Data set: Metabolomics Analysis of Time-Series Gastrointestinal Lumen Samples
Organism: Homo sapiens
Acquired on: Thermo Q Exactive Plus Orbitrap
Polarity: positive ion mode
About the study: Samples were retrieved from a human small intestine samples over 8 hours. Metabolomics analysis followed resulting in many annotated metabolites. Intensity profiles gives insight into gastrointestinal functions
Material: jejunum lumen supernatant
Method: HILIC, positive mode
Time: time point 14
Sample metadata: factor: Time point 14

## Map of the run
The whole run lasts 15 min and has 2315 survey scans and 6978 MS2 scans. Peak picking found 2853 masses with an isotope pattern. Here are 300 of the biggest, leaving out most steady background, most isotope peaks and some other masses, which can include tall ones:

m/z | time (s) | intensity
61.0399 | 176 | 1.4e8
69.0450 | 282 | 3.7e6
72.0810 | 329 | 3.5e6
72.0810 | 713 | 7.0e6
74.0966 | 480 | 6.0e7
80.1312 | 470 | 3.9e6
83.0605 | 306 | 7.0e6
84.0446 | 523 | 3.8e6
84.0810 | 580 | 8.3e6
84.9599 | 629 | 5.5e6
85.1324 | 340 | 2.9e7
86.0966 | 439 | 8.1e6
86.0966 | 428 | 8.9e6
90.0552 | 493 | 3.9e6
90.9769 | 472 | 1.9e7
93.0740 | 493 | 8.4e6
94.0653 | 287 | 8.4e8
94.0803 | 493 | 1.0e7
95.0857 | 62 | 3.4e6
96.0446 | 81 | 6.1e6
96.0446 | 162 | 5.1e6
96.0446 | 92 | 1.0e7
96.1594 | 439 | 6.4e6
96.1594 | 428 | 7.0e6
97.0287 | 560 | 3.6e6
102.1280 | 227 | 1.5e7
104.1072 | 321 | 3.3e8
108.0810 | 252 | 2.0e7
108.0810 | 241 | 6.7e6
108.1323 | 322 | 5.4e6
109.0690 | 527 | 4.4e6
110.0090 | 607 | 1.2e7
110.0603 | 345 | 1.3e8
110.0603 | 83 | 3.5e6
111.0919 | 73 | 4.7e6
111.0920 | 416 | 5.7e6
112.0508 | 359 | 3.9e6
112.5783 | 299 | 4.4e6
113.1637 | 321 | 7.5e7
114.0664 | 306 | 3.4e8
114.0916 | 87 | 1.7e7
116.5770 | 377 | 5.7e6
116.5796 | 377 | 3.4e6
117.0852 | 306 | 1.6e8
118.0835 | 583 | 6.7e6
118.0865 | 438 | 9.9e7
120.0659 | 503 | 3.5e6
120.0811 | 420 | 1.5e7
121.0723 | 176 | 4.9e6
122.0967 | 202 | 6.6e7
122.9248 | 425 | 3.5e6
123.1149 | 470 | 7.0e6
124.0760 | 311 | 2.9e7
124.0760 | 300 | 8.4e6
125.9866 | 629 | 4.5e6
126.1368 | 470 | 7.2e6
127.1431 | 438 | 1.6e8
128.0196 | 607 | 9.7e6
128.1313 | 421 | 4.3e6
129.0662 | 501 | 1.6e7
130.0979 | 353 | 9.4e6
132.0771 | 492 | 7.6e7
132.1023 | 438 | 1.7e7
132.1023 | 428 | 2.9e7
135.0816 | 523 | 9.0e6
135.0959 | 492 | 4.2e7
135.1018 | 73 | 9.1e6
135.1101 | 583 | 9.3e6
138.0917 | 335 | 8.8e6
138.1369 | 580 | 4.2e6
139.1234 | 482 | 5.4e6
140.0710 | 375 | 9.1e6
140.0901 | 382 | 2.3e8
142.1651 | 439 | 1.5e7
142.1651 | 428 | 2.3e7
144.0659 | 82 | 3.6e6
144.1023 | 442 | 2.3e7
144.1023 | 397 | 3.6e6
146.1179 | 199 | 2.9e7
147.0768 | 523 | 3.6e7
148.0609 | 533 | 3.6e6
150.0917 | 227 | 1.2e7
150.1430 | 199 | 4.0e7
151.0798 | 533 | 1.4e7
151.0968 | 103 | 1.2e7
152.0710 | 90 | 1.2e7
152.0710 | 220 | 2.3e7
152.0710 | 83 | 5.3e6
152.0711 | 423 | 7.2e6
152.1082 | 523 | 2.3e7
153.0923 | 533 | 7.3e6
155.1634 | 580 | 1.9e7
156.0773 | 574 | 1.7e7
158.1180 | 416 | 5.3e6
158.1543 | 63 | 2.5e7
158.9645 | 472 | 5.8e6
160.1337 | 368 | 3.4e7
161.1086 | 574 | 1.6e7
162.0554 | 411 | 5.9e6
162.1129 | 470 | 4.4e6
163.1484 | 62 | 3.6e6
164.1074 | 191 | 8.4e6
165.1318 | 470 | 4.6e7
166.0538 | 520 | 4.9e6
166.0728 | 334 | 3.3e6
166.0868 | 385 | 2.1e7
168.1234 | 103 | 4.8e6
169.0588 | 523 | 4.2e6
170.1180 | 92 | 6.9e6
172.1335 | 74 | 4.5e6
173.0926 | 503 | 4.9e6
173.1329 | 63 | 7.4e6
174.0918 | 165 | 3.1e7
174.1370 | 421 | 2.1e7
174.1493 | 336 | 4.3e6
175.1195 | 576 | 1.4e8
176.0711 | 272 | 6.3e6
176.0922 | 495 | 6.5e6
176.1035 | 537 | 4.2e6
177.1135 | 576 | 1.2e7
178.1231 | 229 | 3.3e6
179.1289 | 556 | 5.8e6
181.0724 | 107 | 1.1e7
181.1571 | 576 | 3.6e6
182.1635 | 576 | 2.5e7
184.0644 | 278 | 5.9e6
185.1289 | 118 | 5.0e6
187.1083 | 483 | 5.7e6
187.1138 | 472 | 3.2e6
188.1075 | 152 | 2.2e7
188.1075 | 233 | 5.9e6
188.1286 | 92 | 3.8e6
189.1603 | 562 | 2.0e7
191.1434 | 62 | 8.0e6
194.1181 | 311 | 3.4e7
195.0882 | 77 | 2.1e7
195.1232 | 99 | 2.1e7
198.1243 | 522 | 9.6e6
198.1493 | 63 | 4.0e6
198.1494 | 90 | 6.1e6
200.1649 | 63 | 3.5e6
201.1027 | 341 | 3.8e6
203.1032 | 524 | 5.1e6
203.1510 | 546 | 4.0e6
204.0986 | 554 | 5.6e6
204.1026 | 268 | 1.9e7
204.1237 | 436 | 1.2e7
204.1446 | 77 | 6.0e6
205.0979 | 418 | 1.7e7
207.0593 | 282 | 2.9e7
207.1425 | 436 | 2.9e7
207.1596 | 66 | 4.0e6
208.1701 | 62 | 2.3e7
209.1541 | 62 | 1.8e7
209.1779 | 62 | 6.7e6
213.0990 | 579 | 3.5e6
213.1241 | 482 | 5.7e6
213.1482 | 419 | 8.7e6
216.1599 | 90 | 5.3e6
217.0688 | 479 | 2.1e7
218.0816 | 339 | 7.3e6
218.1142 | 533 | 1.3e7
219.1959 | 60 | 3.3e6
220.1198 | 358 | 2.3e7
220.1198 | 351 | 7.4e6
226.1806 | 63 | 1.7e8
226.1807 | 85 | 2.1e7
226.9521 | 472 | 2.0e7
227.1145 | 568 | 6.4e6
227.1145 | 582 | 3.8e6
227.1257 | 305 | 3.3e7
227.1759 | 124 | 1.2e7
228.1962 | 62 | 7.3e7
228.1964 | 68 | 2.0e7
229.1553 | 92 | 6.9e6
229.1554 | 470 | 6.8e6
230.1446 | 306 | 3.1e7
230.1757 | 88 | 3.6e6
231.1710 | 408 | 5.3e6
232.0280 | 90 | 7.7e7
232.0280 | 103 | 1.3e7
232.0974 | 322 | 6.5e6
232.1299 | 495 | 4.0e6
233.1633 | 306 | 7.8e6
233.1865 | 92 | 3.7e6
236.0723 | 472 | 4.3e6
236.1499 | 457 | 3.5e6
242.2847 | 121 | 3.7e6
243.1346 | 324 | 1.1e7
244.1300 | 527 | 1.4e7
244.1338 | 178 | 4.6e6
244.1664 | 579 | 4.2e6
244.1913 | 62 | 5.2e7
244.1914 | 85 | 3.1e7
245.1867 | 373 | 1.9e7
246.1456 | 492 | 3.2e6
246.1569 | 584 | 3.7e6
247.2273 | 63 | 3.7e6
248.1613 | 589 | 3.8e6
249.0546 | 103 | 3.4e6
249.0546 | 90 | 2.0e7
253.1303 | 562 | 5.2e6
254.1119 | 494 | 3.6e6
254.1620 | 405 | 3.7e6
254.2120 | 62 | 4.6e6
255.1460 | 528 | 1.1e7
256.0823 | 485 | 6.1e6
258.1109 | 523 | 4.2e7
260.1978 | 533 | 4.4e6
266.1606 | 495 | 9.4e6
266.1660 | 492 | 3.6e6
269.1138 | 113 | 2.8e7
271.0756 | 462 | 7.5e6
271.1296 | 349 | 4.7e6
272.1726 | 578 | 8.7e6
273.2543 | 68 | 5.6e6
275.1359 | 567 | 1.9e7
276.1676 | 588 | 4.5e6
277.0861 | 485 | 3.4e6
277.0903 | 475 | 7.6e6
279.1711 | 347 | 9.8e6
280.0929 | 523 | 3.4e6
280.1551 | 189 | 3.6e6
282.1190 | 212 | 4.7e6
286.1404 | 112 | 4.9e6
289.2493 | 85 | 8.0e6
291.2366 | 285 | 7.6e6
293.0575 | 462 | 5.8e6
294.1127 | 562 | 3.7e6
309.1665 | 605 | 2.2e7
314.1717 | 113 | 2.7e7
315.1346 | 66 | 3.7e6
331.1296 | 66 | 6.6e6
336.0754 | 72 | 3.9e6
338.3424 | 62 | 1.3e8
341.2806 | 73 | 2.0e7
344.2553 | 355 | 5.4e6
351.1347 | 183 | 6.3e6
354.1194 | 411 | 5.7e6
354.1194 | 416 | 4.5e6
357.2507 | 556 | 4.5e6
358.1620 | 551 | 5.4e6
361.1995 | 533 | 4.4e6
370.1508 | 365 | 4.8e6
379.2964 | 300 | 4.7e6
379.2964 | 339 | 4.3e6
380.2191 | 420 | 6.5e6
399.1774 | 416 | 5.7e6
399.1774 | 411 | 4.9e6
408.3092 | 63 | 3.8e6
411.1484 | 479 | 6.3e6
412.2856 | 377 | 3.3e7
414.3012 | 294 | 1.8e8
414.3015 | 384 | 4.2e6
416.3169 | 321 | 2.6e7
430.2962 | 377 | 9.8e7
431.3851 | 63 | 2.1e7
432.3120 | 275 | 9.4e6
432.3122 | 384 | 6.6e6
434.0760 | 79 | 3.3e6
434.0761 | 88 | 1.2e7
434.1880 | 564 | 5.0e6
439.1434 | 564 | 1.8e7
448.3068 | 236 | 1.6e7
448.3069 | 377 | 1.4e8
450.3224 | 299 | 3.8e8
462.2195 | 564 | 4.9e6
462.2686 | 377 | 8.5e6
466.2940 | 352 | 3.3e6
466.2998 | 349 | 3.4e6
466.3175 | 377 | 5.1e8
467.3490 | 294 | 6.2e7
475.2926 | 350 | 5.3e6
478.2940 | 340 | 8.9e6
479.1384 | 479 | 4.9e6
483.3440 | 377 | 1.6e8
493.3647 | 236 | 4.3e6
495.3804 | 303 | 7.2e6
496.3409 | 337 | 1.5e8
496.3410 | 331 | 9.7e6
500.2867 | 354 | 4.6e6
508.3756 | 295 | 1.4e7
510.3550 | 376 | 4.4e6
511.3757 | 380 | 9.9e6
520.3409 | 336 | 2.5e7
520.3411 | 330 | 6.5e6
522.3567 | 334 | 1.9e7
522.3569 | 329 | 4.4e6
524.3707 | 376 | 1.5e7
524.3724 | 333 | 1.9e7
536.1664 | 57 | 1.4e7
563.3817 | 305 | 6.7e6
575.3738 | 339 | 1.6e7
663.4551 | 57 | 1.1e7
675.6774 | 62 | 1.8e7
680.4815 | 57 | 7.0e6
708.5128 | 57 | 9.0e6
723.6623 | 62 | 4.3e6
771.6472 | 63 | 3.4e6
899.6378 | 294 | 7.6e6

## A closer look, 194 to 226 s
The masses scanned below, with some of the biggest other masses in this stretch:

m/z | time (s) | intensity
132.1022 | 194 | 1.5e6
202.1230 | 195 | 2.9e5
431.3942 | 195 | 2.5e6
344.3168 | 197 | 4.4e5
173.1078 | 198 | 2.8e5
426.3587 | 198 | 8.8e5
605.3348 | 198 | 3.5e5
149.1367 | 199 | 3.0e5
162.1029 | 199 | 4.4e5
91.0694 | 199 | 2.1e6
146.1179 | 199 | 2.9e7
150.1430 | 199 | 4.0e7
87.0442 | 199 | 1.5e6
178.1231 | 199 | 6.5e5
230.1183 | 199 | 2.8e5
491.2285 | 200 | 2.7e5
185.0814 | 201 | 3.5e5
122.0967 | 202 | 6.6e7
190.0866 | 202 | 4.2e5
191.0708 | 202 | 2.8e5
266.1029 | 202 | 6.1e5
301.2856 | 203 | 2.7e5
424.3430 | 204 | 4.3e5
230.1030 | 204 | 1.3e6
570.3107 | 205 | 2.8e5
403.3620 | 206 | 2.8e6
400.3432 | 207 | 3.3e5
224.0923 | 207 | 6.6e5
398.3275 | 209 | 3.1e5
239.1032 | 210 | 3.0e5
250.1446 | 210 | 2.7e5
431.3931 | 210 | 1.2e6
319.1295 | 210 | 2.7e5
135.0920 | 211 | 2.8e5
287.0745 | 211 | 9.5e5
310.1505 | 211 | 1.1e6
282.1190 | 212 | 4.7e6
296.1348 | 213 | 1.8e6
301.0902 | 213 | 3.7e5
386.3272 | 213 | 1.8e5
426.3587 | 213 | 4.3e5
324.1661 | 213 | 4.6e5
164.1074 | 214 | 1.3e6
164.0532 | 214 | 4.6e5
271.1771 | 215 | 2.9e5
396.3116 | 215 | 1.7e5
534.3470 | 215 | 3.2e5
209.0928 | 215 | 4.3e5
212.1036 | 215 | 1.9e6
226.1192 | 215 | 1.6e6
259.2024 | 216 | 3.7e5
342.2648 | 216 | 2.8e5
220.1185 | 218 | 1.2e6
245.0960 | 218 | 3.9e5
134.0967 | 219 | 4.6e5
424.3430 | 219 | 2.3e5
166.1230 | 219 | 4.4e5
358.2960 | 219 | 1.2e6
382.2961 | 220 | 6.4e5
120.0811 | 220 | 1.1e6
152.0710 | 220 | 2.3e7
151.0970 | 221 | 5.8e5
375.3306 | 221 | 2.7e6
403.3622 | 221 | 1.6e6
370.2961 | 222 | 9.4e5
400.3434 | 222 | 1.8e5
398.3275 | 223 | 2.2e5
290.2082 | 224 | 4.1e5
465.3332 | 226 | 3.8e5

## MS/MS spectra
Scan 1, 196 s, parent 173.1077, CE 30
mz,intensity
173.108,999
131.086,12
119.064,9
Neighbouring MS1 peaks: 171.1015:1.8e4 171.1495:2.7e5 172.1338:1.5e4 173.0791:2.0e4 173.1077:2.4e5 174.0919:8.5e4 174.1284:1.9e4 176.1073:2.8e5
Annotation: Tentative composition C11H13N2+. This scan alone may not settle the call. Confidence 0.88.
Assigned peaks:
- 131.086 C10H11+ loss of CH2N2
- 173.108 precursor

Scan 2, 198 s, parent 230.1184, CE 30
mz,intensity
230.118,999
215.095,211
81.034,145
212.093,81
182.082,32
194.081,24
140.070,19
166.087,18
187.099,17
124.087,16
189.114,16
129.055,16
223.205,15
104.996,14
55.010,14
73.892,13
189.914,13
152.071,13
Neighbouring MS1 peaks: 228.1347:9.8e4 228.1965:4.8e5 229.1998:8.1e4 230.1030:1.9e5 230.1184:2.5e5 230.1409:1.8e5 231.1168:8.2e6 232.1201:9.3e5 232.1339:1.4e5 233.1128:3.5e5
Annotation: By mass alone: 152.071 C8H10NO2+, 124.087 C6H10N3+, 81.034 C5H5O+. The spectrum may be mixed.

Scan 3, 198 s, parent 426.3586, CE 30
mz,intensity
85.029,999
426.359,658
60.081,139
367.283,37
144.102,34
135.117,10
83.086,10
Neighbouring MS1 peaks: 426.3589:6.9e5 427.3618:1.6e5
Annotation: Lipid: CAR 18:1 (C25H47NO4, [M+H]+).
Assigned peaks:
- 60.081 C3H10N+
- 85.029 C4H5O2+
- 426.359 precursor

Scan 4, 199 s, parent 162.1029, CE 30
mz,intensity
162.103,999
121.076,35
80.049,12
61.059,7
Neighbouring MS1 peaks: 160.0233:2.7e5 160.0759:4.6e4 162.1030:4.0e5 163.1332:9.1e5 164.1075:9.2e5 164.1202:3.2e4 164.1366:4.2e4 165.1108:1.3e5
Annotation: Composition C9H12N3+; not identified further. Confidence 0.98.
Assigned peaks:
- 80.049 C5H6N+ loss of C4H6N2
- 121.076 C7H9N2+ loss of C2H3N
- 162.103 precursor

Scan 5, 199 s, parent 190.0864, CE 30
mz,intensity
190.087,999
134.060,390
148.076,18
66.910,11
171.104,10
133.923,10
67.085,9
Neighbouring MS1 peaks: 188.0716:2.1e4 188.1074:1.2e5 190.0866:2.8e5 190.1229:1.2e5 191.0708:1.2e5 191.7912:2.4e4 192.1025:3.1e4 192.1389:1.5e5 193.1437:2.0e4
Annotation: Ion C11H12NO2+, likely [M+H]+ of C11H11NO2; structure open. This scan alone may not settle the call. Confidence 0.75.
Assigned peaks:
- 134.060 C8H8NO+ loss of C3H4O
- 148.076 C9H10NO+ loss of C2H2O
- 190.087 precursor

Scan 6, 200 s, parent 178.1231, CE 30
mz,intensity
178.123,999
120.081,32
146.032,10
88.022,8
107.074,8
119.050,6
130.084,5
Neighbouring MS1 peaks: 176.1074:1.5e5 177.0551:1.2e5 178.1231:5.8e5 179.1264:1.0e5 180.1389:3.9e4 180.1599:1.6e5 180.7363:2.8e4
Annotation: Composition C11H16NO+; not identified further. Confidence 0.99.
Assigned peaks:
- 107.074 C7H9N+•
- 119.050 C8H7O+ loss of C3H9N
- 120.081 C8H10N+ loss of C3H6O
- 178.123 precursor

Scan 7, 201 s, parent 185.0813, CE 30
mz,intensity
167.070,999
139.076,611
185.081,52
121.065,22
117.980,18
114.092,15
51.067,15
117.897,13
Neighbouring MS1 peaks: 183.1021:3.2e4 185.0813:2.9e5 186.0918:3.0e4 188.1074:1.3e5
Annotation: Ion C9H13O4+, likely [M+H]+ of C9H12O4; structure open. Confidence 0.78.
Assigned peaks:
- 139.076 C8H11O2+ loss of CH2O2
- 167.070 C9H11O3+ loss of H2O
- 185.081 precursor

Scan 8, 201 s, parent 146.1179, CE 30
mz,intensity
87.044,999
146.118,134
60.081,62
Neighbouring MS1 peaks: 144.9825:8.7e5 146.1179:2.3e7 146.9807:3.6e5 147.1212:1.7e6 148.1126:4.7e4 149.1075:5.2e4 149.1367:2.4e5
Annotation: Composition C7H16NO2+; not identified further. Confidence 1.00.
Assigned peaks:
- 60.081 C3H10N+ loss of C4H6O2
- 87.044 C4H7O2+ loss of C3H9N
- 146.118 precursor
Candidates for C7H16NO2 [M]+, with the chance of each:
- Deoxycarnitine, C[N+](C)(C)CCCC(=O)O, p=0.36
- Acetylcholine, CC(=O)OCC[N+](C)(C)C, p=0.32
- other, p=0.32

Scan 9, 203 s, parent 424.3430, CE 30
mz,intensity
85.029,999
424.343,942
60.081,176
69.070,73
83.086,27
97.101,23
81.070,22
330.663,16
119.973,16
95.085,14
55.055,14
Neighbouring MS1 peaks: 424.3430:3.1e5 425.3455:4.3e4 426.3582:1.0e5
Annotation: Composition C25H46NO4+; not identified further. Confidence 1.00. Likely class: Fatty Acyls.
Assigned peaks:
- 60.081 C3H10N+
- 69.070 C5H9+
- 85.029 C4H5O2+
- 424.343 precursor

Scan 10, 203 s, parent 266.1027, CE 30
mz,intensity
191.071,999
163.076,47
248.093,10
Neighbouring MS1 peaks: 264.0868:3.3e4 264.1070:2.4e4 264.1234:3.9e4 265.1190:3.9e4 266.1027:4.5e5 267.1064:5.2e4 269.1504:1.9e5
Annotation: Composition C13H16NO5+; not identified further. Confidence 0.99.
Assigned peaks:
- 163.076 C10H11O2+
- 191.071 C11H11O3+ loss of C2H5NO2

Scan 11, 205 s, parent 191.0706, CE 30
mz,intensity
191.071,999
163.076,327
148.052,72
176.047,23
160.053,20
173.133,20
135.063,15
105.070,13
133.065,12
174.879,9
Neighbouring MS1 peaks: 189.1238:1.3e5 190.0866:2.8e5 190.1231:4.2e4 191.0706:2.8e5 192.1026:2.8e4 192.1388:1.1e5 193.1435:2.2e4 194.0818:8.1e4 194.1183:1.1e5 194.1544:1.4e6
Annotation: Comes out with scan 10, whose fragments include this mass, so it may be a piece formed before the scan. Without that clue: Composition C11H11O3+; not identified further. Confidence 1.00. Likely class: Cinnamic acids and derivatives.
Assigned peaks:
- 148.052 C9H8O2+•
- 163.076 C10H11O2+ loss of CO
- 191.071 precursor

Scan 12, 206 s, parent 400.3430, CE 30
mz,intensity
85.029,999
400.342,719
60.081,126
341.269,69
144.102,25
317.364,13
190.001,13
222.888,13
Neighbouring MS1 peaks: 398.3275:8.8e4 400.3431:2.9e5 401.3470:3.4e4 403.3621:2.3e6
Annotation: CAR 16:0, C23H45NO4, [M+H]+; acylcarnitine by its class-specific fragments. The spectrum gives chain length, not branching or attachment site.
Assigned peaks:
- 60.081 C3H10N+
- 85.029 C4H5O2+
- 341.269 C20H37O4+ loss of C3H9N
- 400.342 precursor

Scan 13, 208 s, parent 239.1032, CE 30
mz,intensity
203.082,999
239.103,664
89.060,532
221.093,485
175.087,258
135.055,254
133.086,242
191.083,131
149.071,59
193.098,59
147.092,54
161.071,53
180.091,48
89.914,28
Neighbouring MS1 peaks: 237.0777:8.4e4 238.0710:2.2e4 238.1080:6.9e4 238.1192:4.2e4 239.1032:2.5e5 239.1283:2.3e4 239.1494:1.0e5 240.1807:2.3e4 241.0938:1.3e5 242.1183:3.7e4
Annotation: Ion C11H15N2O4+, likely [M+H]+ of C11H14N2O4; structure open. Confidence 0.83.
Assigned peaks:
- 89.060 C4H9O2+
- 135.055 C7H7N2O+
- 147.092 C9H11N2+ loss of C2H4O4
- 149.071 C8H9N2O+ loss of C3H6O3
- 161.071 C9H9N2O+ loss of C2H6O3
- 175.087 C10H11N2O+ loss of CH2O2 + H2O
- 191.083 C10H11N2O2+ loss of CH4O2
- 193.098 C10H13N2O2+ loss of CH2O2
- 203.082 C11H11N2O2+ loss of 2 H2O
- 221.093 C11H13N2O3+ loss of H2O
- 239.103 precursor

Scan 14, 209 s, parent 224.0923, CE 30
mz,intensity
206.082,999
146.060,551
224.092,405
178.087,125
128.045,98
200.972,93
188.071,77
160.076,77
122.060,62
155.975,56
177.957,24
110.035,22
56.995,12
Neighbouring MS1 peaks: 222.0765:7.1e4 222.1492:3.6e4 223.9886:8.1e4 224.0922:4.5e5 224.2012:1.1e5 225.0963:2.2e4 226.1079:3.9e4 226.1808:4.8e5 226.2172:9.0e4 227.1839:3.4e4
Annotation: Ion C11H14NO4+, likely [M+H]+ of C11H13NO4; structure open. Confidence 0.87.
Assigned peaks:
- 122.060 C7H8NO+
- 146.060 C9H8NO+ loss of C2H6O3
- 160.076 C10H10NO+ loss of CH2O2 + H2O
- 178.087 C10H12NO2+ loss of CH2O2
- 188.071 C11H10NO2+ loss of 2 H2O
- 206.082 C11H12NO3+ loss of H2O
- 224.092 precursor

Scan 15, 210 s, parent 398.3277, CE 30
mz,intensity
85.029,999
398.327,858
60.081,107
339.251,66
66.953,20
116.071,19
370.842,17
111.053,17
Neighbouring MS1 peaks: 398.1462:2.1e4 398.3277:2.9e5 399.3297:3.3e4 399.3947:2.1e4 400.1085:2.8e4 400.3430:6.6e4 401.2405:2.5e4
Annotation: Composition C23H44NO4+; not identified further. Confidence 1.00. Likely class: Fatty Acyls.
Assigned peaks:
- 60.081 C3H10N+
- 85.029 C4H5O2+
- 398.327 precursor

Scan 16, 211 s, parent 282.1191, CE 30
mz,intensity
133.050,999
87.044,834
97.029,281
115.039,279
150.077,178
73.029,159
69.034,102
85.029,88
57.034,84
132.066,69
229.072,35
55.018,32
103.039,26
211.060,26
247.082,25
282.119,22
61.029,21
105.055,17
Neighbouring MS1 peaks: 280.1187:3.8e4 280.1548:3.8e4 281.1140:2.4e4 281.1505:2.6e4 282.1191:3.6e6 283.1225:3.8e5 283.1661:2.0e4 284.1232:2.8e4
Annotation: Composition C10H20NO8+; not identified further. Confidence 1.00.
Assigned peaks:
- 57.034 C3H5O+
- 69.034 C4H5O+
- 73.029 C3H5O2+
- 85.029 C4H5O2+
- 87.044 C4H7O2+
- 97.029 C5H5O2+
- 115.039 C5H7O3+
- 133.050 C5H9O4+
- 150.077 C5H12NO4+
- 282.119 precursor

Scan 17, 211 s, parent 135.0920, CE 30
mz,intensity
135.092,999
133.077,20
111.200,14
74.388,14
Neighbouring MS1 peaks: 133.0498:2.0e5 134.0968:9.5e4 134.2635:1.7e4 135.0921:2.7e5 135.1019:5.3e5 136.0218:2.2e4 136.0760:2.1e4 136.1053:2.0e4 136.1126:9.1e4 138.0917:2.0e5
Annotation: Composition C8H11N2+; not identified further. This scan alone may not settle the call. The spectrum may be mixed.

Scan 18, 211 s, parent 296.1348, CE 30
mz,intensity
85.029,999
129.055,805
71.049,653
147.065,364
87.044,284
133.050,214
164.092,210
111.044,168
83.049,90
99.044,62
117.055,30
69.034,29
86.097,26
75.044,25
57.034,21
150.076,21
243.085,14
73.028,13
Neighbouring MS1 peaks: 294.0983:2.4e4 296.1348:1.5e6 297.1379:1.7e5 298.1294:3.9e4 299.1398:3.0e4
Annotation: Composition C11H22NO8+; not identified further. Confidence 1.00.
Assigned peaks:
- 71.049 C4H7O+
- 83.049 C5H7O+
- 85.029 C4H5O2+
- 87.044 C4H7O2+
- 99.044 C5H7O2+
- 111.044 C6H7O2+
- 129.055 C6H9O3+
- 133.050 C5H9O4+
- 147.065 C6H11O4+
- 164.092 C6H14NO4+

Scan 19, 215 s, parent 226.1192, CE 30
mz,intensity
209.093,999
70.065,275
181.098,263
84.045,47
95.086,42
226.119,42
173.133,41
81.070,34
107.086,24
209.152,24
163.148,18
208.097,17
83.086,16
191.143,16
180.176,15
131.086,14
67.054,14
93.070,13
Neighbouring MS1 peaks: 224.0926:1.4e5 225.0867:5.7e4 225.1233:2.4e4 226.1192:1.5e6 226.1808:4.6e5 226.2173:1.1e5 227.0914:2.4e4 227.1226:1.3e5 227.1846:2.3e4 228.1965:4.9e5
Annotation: Composition C10H16N3O3+; not identified further. Confidence 0.97. Likely class: Carboxylic acids and derivatives.
Assigned peaks:
- 70.065 C4H8N+
- 84.045 C4H6NO+
- 95.086 C7H11+
- 181.098 C9H13N2O2+ loss of CH3NO
- 209.093 C10H13N2O3+ loss of NH3
- 226.119 precursor

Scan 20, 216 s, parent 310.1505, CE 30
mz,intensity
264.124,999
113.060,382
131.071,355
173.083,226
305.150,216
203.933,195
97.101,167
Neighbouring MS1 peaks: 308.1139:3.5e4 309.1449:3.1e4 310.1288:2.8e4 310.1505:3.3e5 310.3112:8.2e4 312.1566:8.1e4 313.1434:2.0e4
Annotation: By mass alone: 131.071 C6H11O3+, 113.060 C6H9O2+, 97.101 C7H13+.

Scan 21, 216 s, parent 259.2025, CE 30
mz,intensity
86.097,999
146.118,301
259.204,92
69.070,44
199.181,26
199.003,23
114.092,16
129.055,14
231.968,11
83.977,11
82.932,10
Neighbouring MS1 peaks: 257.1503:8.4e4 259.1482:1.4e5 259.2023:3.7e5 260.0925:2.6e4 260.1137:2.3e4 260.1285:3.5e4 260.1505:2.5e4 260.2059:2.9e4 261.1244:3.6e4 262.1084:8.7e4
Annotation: Ion C13H27N2O3+, likely [M+H]+ of C13H26N2O3; structure open. Confidence 0.98. Likely class: Carboxylic acids and derivatives.
Assigned peaks:
- 69.070 C5H9+
- 86.097 C5H12N+
- 146.118 C7H16NO2+
- 259.204 precursor

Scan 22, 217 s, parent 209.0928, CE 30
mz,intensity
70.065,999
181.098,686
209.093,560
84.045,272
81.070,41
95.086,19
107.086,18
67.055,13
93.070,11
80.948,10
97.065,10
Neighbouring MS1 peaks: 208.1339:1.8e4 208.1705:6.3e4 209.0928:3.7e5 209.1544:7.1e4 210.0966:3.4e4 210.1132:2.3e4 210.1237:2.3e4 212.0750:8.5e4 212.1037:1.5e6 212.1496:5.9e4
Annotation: Composition C10H13N2O3+; not identified further. Confidence 1.00. Likely class: Carboxylic acids and derivatives.
Assigned peaks:
- 70.065 C4H8N+
- 81.070 C6H9+
- 84.045 C4H6NO+
- 181.098 C9H13N2O2+ loss of CO
- 209.093 precursor

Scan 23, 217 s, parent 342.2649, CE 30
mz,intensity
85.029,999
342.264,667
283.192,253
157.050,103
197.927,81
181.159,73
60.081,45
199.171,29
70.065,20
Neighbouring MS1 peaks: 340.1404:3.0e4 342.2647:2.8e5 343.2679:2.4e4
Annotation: acylcarnitine; CAR 12:1; C19H35NO4; [M+H]+.
Assigned peaks:
- 60.081 C3H10N+
- 85.029 C4H5O2+
- 157.050 C7H9O4+
- 181.159 C12H21O+
- 283.192 C16H27O4+ loss of C3H9N
- 342.264 precursor

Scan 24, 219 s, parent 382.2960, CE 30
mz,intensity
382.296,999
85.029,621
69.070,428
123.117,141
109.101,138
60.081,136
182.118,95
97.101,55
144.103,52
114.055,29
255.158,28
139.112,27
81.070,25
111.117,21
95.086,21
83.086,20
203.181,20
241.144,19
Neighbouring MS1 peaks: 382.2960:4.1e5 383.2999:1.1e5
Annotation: Composition C22H40NO4+; not identified further. Confidence 1.00.
Assigned peaks:
- 60.081 C3H10N+
- 69.070 C5H9+
- 85.029 C4H5O2+
- 97.101 C7H13+
- 109.101 C8H13+
- 114.055 C5H8NO2+
- 123.117 C9H15+
- 139.112 C9H15O+
- 144.103 C7H14NO2+
- 182.118 C10H16NO2+
- 382.296 precursor

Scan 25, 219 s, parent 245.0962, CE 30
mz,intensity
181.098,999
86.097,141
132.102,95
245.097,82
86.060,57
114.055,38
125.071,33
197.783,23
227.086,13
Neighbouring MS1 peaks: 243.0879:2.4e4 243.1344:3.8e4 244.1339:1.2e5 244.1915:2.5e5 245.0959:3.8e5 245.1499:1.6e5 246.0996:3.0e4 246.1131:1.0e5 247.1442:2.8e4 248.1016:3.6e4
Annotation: Composition C10H17N2O3S+; not identified further. Confidence 1.00. Likely class: Carboxylic acids and derivatives.
Assigned peaks:
- 86.060 C4H8NO+
- 86.097 C5H12N+
- 132.102 C6H14NO2+
- 181.098 C9H13N2O2+ loss of CH4OS
- 245.097 precursor

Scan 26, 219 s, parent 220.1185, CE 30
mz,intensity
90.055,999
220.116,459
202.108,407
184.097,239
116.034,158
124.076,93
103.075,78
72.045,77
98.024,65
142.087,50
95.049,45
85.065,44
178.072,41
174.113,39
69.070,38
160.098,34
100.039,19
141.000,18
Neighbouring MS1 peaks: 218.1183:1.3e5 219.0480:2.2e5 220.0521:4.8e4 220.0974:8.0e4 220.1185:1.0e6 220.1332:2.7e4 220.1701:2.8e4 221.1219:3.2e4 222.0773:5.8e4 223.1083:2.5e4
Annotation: C9H17NO5, seen as [M+H]+. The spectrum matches pantothenic acid, CC(C)(CO)C(O)C(=O)NCCC(=O)O (MSI level 2). (Organooxygen compounds).
Assigned peaks:
- 69.070 C5H9+
- 72.045 C3H6NO+
- 85.065 C5H9O+
- 90.055 C3H8NO2+
- 95.049 C6H7O+
- 98.024 C4H4NO2+
- 100.039 C4H6NO2+
- 103.075 C5H11O2+ (*C(O)C(C)(C)CO)
- 116.034 C4H6NO3+ (*C(=O)NCCC(=O)O)
- 124.076 C7H10NO+
- 142.087 C7H12NO2+ loss of C2H6O3
- 160.098 C7H14NO3+ (*CNC(=O)C(O)C(C)(C)CO)
- 174.113 C8H16NO3+ loss of CH2O2
- 184.097 C9H14NO3+ loss of 2 H2O
- 202.108 C9H16NO4+ loss of H2O
- 220.116 precursor

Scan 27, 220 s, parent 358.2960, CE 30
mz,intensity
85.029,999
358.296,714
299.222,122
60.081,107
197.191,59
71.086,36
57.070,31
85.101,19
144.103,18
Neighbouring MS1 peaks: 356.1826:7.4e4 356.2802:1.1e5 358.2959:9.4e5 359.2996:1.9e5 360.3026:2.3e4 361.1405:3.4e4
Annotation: Level 3: CAR 13:0 | C20H39NO4 | [M+H]+.
Assigned peaks:
- 60.081 C3H10N+
- 85.029 C4H5O2+
- 197.191 C13H25O+
- 299.222 C17H31O4+ loss of C3H9N
- 358.296 precursor

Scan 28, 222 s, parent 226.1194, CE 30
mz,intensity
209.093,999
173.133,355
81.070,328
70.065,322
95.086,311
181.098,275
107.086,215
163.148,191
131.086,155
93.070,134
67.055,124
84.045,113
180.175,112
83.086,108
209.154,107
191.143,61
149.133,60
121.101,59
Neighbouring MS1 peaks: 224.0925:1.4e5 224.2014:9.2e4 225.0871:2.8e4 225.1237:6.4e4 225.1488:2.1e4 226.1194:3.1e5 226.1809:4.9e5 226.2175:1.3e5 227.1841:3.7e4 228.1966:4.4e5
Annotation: Ion C10H16N3O3+, likely [M+H]+ of C10H15N3O3; structure open. Confidence 0.86. Likely class: Carboxylic acids and derivatives. The spectrum may be mixed.
Assigned peaks:
- 67.055 C5H7+
- 70.065 C4H8N+
- 81.070 C6H9+
- 83.086 C6H11+
- 84.045 C4H6NO+
- 93.070 C7H9+
- 95.086 C7H11+
- 107.086 C8H11+
- 121.101 C9H13+
- 181.098 C9H13N2O2+ loss of CH3NO
- 209.093 C10H13N2O3+ loss of NH3
Candidates for C10H15N3O3 [M+H]+, with the chance of each:
- 5-oxo-N-(pyrrolidine-2-carbonyl)pyrrolidine-2-carboxamide, O=C1CCC(C(=O)NC(=O)C2CCCN2)N1, p=0.09
- NC(=O)C1CCCN1C(=O)C1CCC(=O)N1, p=0.05
- NC(=O)CCC1NC(=O)C2CCCN2C1=O (in silico), p=0.04
- other, p=0.82

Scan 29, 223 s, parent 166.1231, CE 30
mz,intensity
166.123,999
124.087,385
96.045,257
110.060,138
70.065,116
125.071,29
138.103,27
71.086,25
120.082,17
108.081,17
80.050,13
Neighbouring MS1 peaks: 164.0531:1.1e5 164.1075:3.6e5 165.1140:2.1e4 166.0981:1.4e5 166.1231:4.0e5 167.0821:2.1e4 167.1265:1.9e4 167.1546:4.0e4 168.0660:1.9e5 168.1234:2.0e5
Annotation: Composition C10H16NO+; not identified further. Confidence 0.99.
Assigned peaks:
- 70.065 C4H8N+ loss of C6H8O
- 71.086 C5H11+ loss of C5H5NO
- 96.045 C5H6NO+ loss of C5H10
- 108.081 C7H10N+ loss of C3H6O
- 110.060 C6H8NO+ loss of C4H8
- 120.082 C8H10N+ loss of C2H6O
- 166.123 precursor

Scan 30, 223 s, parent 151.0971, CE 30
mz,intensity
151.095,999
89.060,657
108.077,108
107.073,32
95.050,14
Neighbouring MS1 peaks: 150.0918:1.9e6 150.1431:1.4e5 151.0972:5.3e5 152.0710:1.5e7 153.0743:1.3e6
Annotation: [M+H]+ of C6H14O4, probably Triethylene glycol, OCCOCCOCCO. Confidence 0.79. Likely class: Organooxygen compounds.
Assigned peaks:
- 89.060 C4H9O2+ (*CCOCCO)
- 151.095 precursor
Candidates for C6H14O4 [M+H]+, with the chance of each:
- Triethylene glycol, OCCOCCOCCO, p=0.79
- other, p=0.21

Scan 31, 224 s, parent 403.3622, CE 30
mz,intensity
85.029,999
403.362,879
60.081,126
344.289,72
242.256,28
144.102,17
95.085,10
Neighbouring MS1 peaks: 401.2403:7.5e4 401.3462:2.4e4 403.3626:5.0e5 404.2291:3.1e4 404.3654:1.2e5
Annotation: By mass alone: 85.029 C4H5O2+, 60.081 C3H10N+.

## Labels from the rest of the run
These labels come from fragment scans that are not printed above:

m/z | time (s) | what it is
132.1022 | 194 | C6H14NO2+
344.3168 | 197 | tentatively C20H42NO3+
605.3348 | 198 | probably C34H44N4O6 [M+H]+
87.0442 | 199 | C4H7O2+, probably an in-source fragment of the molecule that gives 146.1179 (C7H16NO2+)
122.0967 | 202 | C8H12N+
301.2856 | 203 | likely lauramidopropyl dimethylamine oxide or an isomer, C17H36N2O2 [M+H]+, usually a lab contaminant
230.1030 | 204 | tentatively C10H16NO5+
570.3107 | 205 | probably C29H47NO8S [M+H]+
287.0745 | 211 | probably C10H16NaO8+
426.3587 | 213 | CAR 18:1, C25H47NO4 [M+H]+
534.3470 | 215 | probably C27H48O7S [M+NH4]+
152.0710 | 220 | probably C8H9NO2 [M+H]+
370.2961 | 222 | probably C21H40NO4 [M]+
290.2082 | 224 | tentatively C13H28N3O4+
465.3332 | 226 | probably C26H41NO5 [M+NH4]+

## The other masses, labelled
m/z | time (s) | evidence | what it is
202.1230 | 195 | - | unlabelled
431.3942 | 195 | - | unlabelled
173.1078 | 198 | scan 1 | tentatively C11H13N2+
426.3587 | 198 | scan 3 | CAR 18:1, C25H47NO4 [M+H]+
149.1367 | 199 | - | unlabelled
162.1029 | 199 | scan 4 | C9H12N3+
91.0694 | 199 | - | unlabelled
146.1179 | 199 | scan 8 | C7H16NO2+
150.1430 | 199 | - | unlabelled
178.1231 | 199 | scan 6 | C11H16NO+
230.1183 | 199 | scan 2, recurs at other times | unlabelled (perhaps background, or a peak's tail)
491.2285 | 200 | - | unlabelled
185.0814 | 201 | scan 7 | probably C9H12O4 [M+H]+
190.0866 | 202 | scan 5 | probably C11H11NO2 [M+H]+
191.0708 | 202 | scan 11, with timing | C11H11O3+, probably an in-source fragment of the molecule that gives 266.1029 (C13H16NO5+)
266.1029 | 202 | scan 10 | C13H16NO5+
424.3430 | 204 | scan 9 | C25H46NO4+
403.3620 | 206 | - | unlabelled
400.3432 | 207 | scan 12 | CAR 16:0, C23H45NO4 [M+H]+
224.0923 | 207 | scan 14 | probably C11H13NO4 [M+H]+
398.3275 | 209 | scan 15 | C23H44NO4+
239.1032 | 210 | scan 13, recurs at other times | probably C11H14N2O4 [M+H]+ (perhaps background, or a peak's tail)
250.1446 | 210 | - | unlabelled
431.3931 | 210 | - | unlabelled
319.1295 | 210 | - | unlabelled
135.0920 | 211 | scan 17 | probably C8H11N2+ (the spectrum may be mixed)
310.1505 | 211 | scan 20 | unlabelled
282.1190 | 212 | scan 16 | C10H20NO8+
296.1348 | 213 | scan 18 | C11H22NO8+
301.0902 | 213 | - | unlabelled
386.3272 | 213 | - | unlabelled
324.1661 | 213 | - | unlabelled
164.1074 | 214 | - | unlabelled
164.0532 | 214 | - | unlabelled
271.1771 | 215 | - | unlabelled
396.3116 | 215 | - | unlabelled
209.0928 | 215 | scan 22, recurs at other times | C10H13N2O3+ (perhaps background, or a peak's tail)
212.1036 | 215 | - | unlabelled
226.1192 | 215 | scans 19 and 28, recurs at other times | probably C10H15N3O3 [M+H]+ (the spectrum may be mixed) (perhaps background, or a peak's tail)
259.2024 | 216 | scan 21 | probably C13H26N2O3 [M+H]+
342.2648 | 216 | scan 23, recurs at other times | CAR 12:1, C19H35NO4 [M+H]+ (perhaps background, or a peak's tail)
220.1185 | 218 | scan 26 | putatively pantothenic acid, C9H17NO5 [M+H]+
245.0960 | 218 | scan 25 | C10H17N2O3S+
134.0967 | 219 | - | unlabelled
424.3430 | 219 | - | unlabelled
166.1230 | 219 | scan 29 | C10H16NO+
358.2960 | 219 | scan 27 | CAR 13:0, C20H39NO4 [M+H]+
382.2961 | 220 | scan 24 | C22H40NO4+
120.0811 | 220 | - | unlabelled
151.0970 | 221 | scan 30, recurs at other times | likely Triethylene glycol, C6H14O4 [M+H]+, usually a lab contaminant (perhaps background, or a peak's tail)
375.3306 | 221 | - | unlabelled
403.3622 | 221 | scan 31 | unlabelled
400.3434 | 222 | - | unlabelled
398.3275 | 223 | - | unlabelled